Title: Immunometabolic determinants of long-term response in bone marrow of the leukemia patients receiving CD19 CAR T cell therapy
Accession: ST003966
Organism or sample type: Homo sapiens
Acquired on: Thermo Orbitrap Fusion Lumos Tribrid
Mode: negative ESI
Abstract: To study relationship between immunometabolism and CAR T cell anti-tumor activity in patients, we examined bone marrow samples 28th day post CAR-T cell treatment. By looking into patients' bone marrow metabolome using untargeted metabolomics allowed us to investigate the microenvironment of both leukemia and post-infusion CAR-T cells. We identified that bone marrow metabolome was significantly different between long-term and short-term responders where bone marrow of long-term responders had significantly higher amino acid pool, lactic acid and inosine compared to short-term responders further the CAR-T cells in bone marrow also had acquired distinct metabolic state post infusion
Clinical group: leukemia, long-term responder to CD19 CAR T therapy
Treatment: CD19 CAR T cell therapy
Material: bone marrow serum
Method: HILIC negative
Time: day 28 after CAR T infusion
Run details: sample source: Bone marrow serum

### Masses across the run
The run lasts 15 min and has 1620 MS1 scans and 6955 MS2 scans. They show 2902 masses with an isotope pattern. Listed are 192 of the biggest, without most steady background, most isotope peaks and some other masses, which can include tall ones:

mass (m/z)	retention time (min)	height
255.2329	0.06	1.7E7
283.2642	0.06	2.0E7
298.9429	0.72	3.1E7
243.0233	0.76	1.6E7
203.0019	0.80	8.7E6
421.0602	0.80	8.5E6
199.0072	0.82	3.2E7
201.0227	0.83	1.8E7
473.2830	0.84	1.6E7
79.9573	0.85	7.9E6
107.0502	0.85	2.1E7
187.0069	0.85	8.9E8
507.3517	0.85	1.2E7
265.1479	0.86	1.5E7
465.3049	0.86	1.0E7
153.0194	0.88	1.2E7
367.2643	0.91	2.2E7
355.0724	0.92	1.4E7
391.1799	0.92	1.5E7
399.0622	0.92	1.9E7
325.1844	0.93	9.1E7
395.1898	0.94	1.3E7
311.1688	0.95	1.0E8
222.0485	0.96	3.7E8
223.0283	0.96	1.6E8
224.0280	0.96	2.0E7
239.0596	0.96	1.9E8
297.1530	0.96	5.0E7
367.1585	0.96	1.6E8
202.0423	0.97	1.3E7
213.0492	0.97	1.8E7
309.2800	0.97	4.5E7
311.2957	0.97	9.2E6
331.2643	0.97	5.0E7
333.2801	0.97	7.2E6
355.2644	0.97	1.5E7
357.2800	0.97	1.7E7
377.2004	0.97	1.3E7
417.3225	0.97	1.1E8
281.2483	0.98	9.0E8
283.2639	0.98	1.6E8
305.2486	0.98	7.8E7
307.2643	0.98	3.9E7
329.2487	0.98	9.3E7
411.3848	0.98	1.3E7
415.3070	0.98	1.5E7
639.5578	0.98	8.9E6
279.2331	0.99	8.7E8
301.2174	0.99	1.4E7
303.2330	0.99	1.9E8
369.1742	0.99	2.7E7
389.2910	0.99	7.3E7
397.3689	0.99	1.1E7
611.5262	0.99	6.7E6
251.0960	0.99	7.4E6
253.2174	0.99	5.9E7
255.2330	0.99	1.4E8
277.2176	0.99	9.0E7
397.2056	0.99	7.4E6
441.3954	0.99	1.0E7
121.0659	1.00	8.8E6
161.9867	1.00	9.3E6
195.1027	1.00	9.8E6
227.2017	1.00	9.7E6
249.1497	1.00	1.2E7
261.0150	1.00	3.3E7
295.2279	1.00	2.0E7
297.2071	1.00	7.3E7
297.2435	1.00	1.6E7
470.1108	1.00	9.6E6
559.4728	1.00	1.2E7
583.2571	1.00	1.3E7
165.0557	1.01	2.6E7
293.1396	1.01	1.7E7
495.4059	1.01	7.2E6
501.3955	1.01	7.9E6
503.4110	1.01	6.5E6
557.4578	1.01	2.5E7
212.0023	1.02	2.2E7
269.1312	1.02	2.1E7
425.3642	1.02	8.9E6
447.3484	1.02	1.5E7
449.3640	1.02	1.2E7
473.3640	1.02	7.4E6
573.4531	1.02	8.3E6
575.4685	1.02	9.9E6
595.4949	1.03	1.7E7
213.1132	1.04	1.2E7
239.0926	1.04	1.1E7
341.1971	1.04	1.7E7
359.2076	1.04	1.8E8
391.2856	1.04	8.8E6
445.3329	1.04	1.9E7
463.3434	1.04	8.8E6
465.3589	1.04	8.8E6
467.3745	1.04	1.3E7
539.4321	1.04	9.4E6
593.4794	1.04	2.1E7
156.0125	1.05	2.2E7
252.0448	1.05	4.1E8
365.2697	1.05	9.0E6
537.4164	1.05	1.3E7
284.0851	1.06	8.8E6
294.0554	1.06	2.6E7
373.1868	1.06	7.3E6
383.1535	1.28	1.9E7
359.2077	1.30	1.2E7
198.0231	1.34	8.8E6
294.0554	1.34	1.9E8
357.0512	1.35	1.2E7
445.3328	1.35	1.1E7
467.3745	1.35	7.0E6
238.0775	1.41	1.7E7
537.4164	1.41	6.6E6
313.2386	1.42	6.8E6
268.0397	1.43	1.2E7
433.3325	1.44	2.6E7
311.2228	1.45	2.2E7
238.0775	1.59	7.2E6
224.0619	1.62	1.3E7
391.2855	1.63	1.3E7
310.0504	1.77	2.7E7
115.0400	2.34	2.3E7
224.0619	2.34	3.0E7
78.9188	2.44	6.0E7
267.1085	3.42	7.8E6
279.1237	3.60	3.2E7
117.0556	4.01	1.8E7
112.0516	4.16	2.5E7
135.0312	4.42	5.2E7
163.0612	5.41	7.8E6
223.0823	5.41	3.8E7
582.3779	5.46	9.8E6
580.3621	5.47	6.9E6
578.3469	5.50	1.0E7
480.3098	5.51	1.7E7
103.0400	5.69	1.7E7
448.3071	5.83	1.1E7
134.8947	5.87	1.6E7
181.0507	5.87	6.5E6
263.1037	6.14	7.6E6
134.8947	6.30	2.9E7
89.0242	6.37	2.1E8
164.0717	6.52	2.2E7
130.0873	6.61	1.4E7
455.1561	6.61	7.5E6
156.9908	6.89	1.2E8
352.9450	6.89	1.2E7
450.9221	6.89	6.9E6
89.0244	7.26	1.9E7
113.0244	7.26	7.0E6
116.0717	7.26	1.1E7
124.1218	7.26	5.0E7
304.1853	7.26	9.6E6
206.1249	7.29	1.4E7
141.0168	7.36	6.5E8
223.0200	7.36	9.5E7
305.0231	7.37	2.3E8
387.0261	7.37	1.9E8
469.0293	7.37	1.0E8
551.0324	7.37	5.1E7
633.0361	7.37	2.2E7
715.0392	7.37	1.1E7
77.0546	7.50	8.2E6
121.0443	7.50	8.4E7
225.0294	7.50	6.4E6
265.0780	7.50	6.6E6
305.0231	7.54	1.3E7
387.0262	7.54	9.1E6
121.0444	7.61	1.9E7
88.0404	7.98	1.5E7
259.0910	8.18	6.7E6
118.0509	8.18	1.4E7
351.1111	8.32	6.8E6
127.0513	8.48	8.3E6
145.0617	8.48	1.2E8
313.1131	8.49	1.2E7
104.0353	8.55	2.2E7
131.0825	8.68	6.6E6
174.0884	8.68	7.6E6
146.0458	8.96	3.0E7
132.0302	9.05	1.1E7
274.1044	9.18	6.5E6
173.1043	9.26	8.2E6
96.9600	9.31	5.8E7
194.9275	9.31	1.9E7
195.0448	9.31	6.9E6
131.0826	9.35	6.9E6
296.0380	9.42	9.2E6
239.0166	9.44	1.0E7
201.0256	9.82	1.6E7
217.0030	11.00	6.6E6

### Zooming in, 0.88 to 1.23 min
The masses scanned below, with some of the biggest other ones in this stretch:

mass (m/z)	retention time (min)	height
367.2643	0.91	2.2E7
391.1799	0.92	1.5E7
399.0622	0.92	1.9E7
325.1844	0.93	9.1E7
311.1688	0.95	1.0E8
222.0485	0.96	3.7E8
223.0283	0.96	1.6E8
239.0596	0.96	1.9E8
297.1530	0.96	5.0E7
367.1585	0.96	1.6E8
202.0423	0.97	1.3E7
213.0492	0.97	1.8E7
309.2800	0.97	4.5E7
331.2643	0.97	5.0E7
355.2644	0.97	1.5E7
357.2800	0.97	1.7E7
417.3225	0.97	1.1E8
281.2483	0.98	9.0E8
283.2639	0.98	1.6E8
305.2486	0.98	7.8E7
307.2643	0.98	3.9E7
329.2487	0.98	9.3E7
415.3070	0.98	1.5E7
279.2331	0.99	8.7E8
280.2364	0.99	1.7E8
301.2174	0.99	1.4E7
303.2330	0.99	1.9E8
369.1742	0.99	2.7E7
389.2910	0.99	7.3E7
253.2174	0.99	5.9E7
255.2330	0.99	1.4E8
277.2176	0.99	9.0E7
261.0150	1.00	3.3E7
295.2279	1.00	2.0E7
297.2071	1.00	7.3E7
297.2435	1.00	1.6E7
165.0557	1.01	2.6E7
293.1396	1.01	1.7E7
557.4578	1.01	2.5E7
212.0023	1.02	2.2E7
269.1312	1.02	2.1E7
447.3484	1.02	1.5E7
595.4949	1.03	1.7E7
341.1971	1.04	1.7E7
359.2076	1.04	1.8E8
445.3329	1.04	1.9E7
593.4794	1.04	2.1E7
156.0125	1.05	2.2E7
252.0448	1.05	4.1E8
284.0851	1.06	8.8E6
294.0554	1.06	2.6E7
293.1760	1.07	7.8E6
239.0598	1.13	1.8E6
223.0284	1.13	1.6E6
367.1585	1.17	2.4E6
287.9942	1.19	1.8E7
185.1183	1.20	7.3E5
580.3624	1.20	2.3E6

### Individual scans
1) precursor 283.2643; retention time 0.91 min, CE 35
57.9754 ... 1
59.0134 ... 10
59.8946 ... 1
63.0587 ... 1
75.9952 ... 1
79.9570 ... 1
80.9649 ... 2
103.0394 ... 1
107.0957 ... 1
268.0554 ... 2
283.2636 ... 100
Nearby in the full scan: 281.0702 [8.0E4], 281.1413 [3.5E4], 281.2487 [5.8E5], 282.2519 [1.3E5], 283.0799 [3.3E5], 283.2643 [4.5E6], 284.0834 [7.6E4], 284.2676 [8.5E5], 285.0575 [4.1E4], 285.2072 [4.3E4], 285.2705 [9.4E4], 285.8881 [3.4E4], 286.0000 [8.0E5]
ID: Likely formula C18H36O2 ([M-H]-, ion C18H35O2-). Estimated probability 0.77.
Fragment ions:
- 59.0134 = C2H3O2-
- 283.2636 = precursor
Candidates for C18H36O2 [M-H]-, with the chance of each:
- Palmityl acetate, CCCCCCCCCCCCCCCCOC(C)=O (20%)
- something else (80%)

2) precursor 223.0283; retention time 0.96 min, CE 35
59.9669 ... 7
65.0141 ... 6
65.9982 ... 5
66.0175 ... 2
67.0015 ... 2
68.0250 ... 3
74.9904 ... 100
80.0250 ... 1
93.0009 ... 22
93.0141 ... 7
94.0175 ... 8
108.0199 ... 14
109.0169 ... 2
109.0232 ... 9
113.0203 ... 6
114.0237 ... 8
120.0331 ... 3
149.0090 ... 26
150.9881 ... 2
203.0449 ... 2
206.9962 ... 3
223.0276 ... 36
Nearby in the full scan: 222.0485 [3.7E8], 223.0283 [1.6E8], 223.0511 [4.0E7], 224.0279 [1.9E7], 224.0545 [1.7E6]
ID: Small ions: 108.0199 C4H2N3O-. Candidate ion formulas, none certain: C7H11O6S- 0.24. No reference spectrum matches.

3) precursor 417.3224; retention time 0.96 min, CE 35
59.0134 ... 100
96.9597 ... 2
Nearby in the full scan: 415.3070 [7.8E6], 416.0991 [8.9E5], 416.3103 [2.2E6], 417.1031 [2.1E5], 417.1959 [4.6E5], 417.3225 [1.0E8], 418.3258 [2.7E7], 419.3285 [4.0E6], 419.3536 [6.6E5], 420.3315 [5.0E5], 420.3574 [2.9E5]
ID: Tentative composition C23H45O6-. Estimated probability 0.85.
Fragment ions:
- 59.0134 = C2H3O2-

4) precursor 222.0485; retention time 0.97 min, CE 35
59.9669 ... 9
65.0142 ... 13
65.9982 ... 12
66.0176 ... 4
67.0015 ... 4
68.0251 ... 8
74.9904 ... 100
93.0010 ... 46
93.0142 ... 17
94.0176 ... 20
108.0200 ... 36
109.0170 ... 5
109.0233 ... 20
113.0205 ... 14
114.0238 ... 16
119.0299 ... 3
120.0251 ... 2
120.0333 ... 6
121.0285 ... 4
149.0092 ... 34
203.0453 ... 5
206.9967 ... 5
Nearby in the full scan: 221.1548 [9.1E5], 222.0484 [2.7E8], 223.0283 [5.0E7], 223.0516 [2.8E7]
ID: Likely formula C10H7F2N3O ([M-H]-, ion C10H6F2N3O-). A better scan would help confirm this. Estimated probability 0.93.
Fragment ions:
- 65.0142 = C3HN2-
- 65.9982 = C3NO-
- 94.0176 = C4H2N2O-•
- 108.0200 = C4H2N3O-
- 113.0205 = C6H3F2-
- 114.0238 = C4H3FN2O-•
Candidates for C10H7F2N3O [M-H]-, with the chance of each:
- 1-(2,4-difluorophenyl)-2-(1,2,4-triazol-1-yl)ethanone, O=C(Cn1cncn1)c1ccc(F)cc1F (32%)
- something else (68%)

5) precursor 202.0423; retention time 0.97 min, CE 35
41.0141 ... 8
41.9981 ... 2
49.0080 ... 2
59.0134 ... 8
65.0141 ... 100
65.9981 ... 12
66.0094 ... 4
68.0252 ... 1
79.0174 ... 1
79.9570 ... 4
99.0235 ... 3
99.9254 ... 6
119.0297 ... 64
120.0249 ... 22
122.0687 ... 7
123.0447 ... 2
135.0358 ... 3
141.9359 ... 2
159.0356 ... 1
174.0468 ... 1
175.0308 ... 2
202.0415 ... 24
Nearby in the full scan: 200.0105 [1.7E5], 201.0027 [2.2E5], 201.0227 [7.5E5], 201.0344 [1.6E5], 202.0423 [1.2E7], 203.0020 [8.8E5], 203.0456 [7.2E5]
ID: Likely formula C10H6FN3O ([M-H]-, ion C10H5FN3O-). Estimated probability 0.73.
Fragment ions:
- 65.0141 = C3HN2-
- 65.9981 = C3NO-
- 119.0297 = C8H4F- (loss of C2HN3O)
- 120.0249 = C7H3FN- (loss of C3H2N2O)
- 202.0415 = precursor

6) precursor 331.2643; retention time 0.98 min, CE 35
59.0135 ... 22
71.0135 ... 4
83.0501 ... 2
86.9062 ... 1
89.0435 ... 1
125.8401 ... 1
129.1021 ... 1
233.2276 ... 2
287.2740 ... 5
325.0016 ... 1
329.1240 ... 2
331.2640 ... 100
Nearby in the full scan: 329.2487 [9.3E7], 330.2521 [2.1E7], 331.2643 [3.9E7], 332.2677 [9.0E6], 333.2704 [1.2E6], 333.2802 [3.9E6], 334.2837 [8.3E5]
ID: A weak lead: FA 22:4, C22H36O2, [M-H]-. Estimated probability 0.55.
Fragment ions:
- 59.0135 = C2H3O2-
- 71.0135 = C3H3O2-
- 83.0501 = C5H7O-
- 331.2640 = precursor

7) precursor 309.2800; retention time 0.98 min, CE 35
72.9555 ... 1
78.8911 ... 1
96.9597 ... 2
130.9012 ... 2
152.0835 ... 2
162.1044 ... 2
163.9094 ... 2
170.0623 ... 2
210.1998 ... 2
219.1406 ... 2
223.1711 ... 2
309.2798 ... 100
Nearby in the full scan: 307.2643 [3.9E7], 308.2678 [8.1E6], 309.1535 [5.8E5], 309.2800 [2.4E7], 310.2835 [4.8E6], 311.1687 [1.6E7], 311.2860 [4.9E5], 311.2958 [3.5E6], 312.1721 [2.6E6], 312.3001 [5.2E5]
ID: Tentative composition C20H37O2-.

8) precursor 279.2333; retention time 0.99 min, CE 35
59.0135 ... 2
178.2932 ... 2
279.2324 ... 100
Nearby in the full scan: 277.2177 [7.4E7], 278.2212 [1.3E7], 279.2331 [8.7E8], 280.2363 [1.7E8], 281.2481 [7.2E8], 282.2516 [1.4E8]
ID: Likely the lipid FA 18:2 (C18H32O2, [M-H]-). A better scan would help confirm this. Estimated probability 0.74.
Fragment ions:
- 59.0135 = C2H3O2-
- 279.2324 = precursor

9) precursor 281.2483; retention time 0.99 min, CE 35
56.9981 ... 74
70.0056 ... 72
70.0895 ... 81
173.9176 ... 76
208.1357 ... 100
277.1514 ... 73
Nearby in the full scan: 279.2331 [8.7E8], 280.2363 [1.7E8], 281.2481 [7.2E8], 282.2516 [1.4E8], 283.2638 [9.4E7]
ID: Tentative composition C18H33O2-. Some main peaks are unassigned, so the spectrum may be mixed.

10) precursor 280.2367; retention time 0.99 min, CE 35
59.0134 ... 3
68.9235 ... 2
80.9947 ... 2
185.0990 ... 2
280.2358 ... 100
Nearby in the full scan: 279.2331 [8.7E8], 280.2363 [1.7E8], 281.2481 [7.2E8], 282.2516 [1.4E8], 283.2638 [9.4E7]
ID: Tentative composition C18H31O2-. What was isolated is the M+1 isotope of that ion.

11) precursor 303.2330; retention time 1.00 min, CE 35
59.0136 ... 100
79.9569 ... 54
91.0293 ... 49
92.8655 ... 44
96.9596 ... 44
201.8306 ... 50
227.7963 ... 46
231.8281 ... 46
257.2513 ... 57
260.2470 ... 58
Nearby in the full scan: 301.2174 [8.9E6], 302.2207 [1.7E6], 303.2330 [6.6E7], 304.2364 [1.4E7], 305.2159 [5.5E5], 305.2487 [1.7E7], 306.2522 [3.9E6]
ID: Likely formula C20H32O2 ([M-H]-, ion C20H31O2-). Some main peaks are unassigned, so the spectrum may be mixed.

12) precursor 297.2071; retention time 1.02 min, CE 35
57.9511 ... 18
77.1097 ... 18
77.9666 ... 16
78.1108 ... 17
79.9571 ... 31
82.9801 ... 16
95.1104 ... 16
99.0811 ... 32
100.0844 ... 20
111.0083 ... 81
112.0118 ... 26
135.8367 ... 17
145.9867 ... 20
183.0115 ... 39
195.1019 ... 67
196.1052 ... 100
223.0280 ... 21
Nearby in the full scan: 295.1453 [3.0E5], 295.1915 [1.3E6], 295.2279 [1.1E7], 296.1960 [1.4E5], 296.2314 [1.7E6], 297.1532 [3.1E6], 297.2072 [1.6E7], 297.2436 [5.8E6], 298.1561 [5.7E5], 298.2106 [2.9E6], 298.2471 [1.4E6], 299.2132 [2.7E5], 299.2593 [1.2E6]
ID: Tentative composition C17H29O4-. Some main peaks are unassigned, so the spectrum may be mixed.

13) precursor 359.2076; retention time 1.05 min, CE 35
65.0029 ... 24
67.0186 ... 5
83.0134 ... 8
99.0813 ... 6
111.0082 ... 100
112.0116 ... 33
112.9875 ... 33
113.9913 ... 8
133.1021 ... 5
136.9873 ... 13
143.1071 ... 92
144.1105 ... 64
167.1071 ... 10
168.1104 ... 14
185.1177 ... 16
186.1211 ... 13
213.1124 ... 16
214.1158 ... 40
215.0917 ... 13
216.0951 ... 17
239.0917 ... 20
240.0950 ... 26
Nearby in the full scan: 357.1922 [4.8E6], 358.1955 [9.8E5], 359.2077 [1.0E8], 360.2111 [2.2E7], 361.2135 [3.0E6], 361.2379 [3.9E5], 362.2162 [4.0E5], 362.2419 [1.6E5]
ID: [M-H]- of C18H32O7; a weak lead is CCCCCCOC(=O)CC(O)(CC(=O)OCCCCCC)C(=O)O or something close to it. Estimated probability 0.51.
Fragment ions:
- 65.0029 = C4HO-
- 67.0186 = C4H3O-
- 83.0134 = C4H3O2-
- 99.0813 = C6H11O-
- 111.0082 = C5H3O3-
- 112.9875 = C4HO4-
- 133.1021 = C10H13-
- 143.1071 = C8H15O2-
- 167.1071 = C10H15O2-
- 185.1177 = C10H17O3-
- 213.1124 = C11H17O4-
- 215.0917 = C10H15O5-
Candidates for C18H32O7 [M-H]-, with the chance of each:
- CCCCCCOC(=O)CC(O)(CC(=O)OCCCCCC)C(=O)O (29%)
- 5-hexoxy-3-hexoxycarbonyl-3-hydroxy-5-oxopentanoic acid, CCCCCCOC(=O)CC(O)(CC(=O)O)C(=O)OCCCCCC (3%)
- something else (68%)

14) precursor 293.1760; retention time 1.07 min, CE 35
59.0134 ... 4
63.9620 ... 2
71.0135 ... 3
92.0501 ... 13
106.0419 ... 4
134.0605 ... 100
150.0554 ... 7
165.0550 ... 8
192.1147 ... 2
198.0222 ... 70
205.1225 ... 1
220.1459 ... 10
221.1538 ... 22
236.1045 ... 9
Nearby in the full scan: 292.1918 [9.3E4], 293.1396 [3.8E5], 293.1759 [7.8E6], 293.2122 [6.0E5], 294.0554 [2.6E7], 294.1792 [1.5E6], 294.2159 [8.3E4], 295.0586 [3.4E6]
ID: Tentative composition C17H25O4-. Some main peaks are unassigned, so the spectrum may be mixed.

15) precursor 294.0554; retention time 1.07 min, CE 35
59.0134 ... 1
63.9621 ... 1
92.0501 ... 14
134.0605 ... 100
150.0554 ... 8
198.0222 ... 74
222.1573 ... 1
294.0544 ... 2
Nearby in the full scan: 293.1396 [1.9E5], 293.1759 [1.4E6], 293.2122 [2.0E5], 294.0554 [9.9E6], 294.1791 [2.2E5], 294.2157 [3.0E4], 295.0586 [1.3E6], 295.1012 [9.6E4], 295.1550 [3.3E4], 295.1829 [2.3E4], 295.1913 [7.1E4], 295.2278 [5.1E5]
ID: [M-H]- of C12H13N3O4S; best candidate, uncertain: Acetyl-sulfamethoxazole, CC(=O)Nc1ccc(S(=O)(=O)Nc2cc(C)on2)cc1. Estimated probability 0.53.
Fragment ions:
- 92.0501 = C6H6N-
- 134.0605 = C8H8NO-
- 150.0554 = C8H8NO2-
- 198.0222 = C8H8NO3S- (loss of C4H4N2O)
- 294.0544 = precursor
Candidates for C12H13N3O4S [M-H]-, with the chance of each:
- Acetyl-sulfamethoxazole, CC(=O)Nc1ccc(S(=O)(=O)Nc2cc(C)on2)cc1 (53%)
- something else (47%)

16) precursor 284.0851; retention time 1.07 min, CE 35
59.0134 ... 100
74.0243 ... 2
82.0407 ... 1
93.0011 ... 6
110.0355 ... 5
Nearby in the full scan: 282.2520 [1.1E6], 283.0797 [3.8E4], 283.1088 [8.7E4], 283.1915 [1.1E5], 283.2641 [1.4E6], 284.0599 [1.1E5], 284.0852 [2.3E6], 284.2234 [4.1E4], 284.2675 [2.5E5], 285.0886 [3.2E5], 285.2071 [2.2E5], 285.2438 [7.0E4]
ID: Small ions: 110.0355 C4H4N3O-, 59.0134 C2H3O2-. No formula scored well. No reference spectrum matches.

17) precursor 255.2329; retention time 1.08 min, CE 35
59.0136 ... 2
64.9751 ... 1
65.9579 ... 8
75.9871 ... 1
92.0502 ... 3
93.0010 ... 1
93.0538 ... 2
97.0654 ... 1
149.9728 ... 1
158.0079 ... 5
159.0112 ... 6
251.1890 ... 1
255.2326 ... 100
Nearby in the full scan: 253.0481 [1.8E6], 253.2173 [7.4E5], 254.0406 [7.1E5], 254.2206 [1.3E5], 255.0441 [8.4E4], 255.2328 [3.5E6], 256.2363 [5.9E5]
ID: The ion is C16H31O2-.

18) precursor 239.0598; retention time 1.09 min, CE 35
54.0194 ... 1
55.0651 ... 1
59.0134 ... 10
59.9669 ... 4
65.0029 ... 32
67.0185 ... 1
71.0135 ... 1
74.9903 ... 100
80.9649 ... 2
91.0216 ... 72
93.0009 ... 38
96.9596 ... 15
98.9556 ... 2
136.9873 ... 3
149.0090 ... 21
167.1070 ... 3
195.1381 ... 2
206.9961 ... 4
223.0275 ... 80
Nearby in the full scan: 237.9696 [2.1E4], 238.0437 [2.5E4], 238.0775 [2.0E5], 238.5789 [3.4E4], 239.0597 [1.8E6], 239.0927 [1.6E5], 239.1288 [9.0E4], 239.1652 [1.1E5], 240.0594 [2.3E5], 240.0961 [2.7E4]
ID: Mass differences fit C6H10O4 to 93.0009. Candidate ion formulas, none certain: C8H15O6S- 0.74. The first would be C8H16O6S as [M-H]-. If C8H15O6S-: peaks explained: 223.0275 C7H11O6S-, 149.0090 C4H5O6-, 96.9596 HO4S-, 93.0009 C2H5O2S-, 91.0216 C3H7OS-, 74.9903 C2H3OS-, 65.0029 C4HO-, 59.0134 C2H3O2-. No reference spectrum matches.

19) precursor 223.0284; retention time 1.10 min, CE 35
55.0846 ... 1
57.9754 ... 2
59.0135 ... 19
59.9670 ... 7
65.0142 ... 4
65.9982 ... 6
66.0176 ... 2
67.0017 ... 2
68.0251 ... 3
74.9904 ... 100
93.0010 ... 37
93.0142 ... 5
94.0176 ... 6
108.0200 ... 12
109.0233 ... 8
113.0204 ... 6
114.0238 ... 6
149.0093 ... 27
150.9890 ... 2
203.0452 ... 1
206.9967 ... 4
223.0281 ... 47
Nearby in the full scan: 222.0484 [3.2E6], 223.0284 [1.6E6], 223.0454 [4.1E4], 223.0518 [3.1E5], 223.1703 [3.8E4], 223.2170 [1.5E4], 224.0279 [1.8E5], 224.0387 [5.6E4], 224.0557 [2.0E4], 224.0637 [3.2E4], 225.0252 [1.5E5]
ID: Small ions: 108.0200 C4H2N3O-, 59.0135 C2H3O2-. Candidate ion formulas, none certain: C7H11O6S- 0.16. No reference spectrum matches.

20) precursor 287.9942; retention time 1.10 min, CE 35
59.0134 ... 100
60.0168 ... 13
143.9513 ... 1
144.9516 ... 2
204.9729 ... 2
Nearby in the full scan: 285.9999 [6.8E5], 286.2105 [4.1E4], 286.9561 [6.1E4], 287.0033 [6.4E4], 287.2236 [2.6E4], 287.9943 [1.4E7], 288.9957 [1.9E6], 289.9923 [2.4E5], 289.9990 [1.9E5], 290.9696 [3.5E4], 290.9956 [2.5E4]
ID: Small ions: 59.0134 C2H3O2-. Candidate ion formulas, none certain: C8H8N3O5P2- 0.19. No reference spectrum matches.

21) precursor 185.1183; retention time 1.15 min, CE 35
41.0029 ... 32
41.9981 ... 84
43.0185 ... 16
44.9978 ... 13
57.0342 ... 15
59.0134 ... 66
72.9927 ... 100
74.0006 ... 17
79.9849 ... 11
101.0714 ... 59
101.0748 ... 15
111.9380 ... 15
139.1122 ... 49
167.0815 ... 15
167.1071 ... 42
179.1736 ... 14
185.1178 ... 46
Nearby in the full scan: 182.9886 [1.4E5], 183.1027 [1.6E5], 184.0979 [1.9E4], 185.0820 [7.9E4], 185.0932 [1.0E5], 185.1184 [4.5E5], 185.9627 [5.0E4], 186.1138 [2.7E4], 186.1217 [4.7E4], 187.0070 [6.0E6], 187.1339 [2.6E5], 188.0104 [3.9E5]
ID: The ion is C10H17O3-. Estimated probability 1.00.
Fragment ions:
- 41.0029 = C2HO-
- 43.0185 = C2H3O-
- 44.9978 = CHO2-
- 57.0342 = C3H5O-
- 59.0134 = C2H3O2-
- 72.9927 = C2HO3-
- 139.1122 = C9H15O- (loss of CH2O2)
- 167.1071 = C10H15O2- (loss of H2O)
- 185.1178 = precursor

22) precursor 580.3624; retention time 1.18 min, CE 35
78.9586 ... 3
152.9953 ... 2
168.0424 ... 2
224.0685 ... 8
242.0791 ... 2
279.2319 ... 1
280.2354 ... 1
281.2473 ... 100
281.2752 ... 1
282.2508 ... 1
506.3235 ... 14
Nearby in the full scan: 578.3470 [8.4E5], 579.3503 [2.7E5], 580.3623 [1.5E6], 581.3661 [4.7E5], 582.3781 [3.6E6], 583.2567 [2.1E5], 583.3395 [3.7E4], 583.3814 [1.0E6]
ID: The ion is C28H55NO9P-. Estimated probability 1.00.
Fragment ions:
- 224.0685 = C7H15NO5P-
- 281.2473 = C18H33O2-
- 506.3235 = C25H49NO7P- (loss of C3H6O2)

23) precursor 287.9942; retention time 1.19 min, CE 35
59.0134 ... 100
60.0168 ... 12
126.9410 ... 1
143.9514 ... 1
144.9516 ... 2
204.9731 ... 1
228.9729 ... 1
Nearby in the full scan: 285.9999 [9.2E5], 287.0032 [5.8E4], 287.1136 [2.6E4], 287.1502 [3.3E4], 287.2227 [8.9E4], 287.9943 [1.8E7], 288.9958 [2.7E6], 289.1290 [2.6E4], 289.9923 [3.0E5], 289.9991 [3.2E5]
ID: Small ions: 59.0134 C2H3O2-. Candidate ion formulas, none certain: C8H8N3O5P2- 0.14. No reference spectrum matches.

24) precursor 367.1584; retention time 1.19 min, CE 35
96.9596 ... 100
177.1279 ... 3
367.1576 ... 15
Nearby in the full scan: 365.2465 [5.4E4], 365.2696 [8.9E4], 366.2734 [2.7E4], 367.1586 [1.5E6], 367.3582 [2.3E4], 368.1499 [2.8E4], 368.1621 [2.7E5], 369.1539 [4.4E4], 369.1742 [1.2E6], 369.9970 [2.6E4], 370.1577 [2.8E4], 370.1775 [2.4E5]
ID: [M-H]- of C19H28O5S; best candidate, uncertain: dehydroepiandrosterone sulfate, CC12CCC3C(CC=C4CC(OS(=O)(=O)O)CCC43C)C1CCC2=O. Estimated probability 0.59. Class: Steroids and steroid derivatives.
Fragment ions:
- 96.9596 = HO4S-
- 367.1576 = precursor
Candidates for C19H28O5S [M-H]-, with the chance of each:
- dehydroepiandrosterone sulfate, CC12CCC3C(CC=C4CC(OS(=O)(=O)O)CCC43C)C1CCC2=O (59%)
- CC1CC2C(CC=C3CC(OS(=O)(=O)O)CCC32C)C2CCC(=O)C12 (8%)
- testosterone sulfate, CC12CCC(=O)C=C1CCC1C2CCC2(C)C(OS(=O)(=O)O)CCC12 (3%)
- something else (30%)

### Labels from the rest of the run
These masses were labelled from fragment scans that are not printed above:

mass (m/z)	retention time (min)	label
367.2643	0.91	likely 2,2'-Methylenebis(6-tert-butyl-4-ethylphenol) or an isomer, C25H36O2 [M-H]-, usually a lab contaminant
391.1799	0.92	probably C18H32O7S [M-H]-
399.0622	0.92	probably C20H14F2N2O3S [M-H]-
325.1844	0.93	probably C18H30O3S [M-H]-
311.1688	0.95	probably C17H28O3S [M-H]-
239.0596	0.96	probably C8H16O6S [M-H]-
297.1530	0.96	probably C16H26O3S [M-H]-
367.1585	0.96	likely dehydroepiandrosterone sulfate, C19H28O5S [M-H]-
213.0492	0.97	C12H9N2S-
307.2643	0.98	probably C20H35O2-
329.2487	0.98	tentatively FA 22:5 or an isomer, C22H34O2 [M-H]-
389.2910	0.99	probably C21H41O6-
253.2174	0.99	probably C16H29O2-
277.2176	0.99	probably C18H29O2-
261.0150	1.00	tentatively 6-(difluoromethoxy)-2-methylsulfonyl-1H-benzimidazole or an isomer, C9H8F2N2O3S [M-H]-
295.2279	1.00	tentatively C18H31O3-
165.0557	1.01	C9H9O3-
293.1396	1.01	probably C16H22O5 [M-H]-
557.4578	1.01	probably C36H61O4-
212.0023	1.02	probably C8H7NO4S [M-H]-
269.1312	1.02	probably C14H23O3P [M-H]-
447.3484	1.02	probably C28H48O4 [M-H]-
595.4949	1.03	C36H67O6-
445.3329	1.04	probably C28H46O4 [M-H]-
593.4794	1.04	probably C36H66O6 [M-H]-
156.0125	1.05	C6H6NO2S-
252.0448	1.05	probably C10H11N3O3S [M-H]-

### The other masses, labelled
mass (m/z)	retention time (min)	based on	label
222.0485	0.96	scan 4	probably C10H7F2N3O [M-H]-
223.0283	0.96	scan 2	no label
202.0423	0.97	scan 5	probably C10H6FN3O [M-H]-
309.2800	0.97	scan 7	tentatively C20H37O2-
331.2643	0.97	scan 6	tentatively FA 22:4, C22H36O2 [M-H]-
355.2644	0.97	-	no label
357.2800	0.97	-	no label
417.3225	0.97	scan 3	tentatively C23H45O6-
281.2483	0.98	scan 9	tentatively C18H33O2- (the spectrum may be mixed)
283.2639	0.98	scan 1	probably C18H36O2 [M-H]-
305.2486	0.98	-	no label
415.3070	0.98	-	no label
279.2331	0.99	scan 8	likely FA 18:2, C18H32O2 [M-H]-
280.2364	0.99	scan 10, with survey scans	probably an isotope peak of 279.2331
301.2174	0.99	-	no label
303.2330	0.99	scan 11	probably C20H32O2 [M-H]- (the spectrum may be mixed)
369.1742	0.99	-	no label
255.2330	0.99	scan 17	probably C16H31O2-
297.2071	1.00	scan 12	tentatively C17H29O4- (the spectrum may be mixed)
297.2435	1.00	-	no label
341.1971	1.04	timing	probably [M-H-H2O]- of the molecule that gives 359.2076 (tentatively CCCCCCOC(=O)CC(O)(CC(=O)OCCCCCC)C(=O)O or an isomer)
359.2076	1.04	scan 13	tentatively CCCCCCOC(=O)CC(O)(CC(=O)OCCCCCC)C(=O)O or an isomer, C18H32O7 [M-H]-
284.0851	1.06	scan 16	no label
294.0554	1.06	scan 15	tentatively Acetyl-sulfamethoxazole, C12H13N3O4S [M-H]-
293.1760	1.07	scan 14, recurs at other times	tentatively C17H25O4- (the spectrum may be mixed) (perhaps background, or a peak's tail)
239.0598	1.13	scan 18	no label
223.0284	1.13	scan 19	no label
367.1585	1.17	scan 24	tentatively dehydroepiandrosterone sulfate, C19H28O5S [M-H]-
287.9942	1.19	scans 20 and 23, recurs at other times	no label (perhaps background, or a peak's tail)
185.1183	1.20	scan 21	C10H17O3-
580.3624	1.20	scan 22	C28H55NO9P-

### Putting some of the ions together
- At 1.04 min, 2 masses probably come from one molecule, tentatively CCCCCCOC(=O)CC(O)(CC(=O)OCCCCCC)C(=O)O or an isomer (C18H32O7): 359.2076 [M-H]- and 341.1971 [M-H-H2O]-.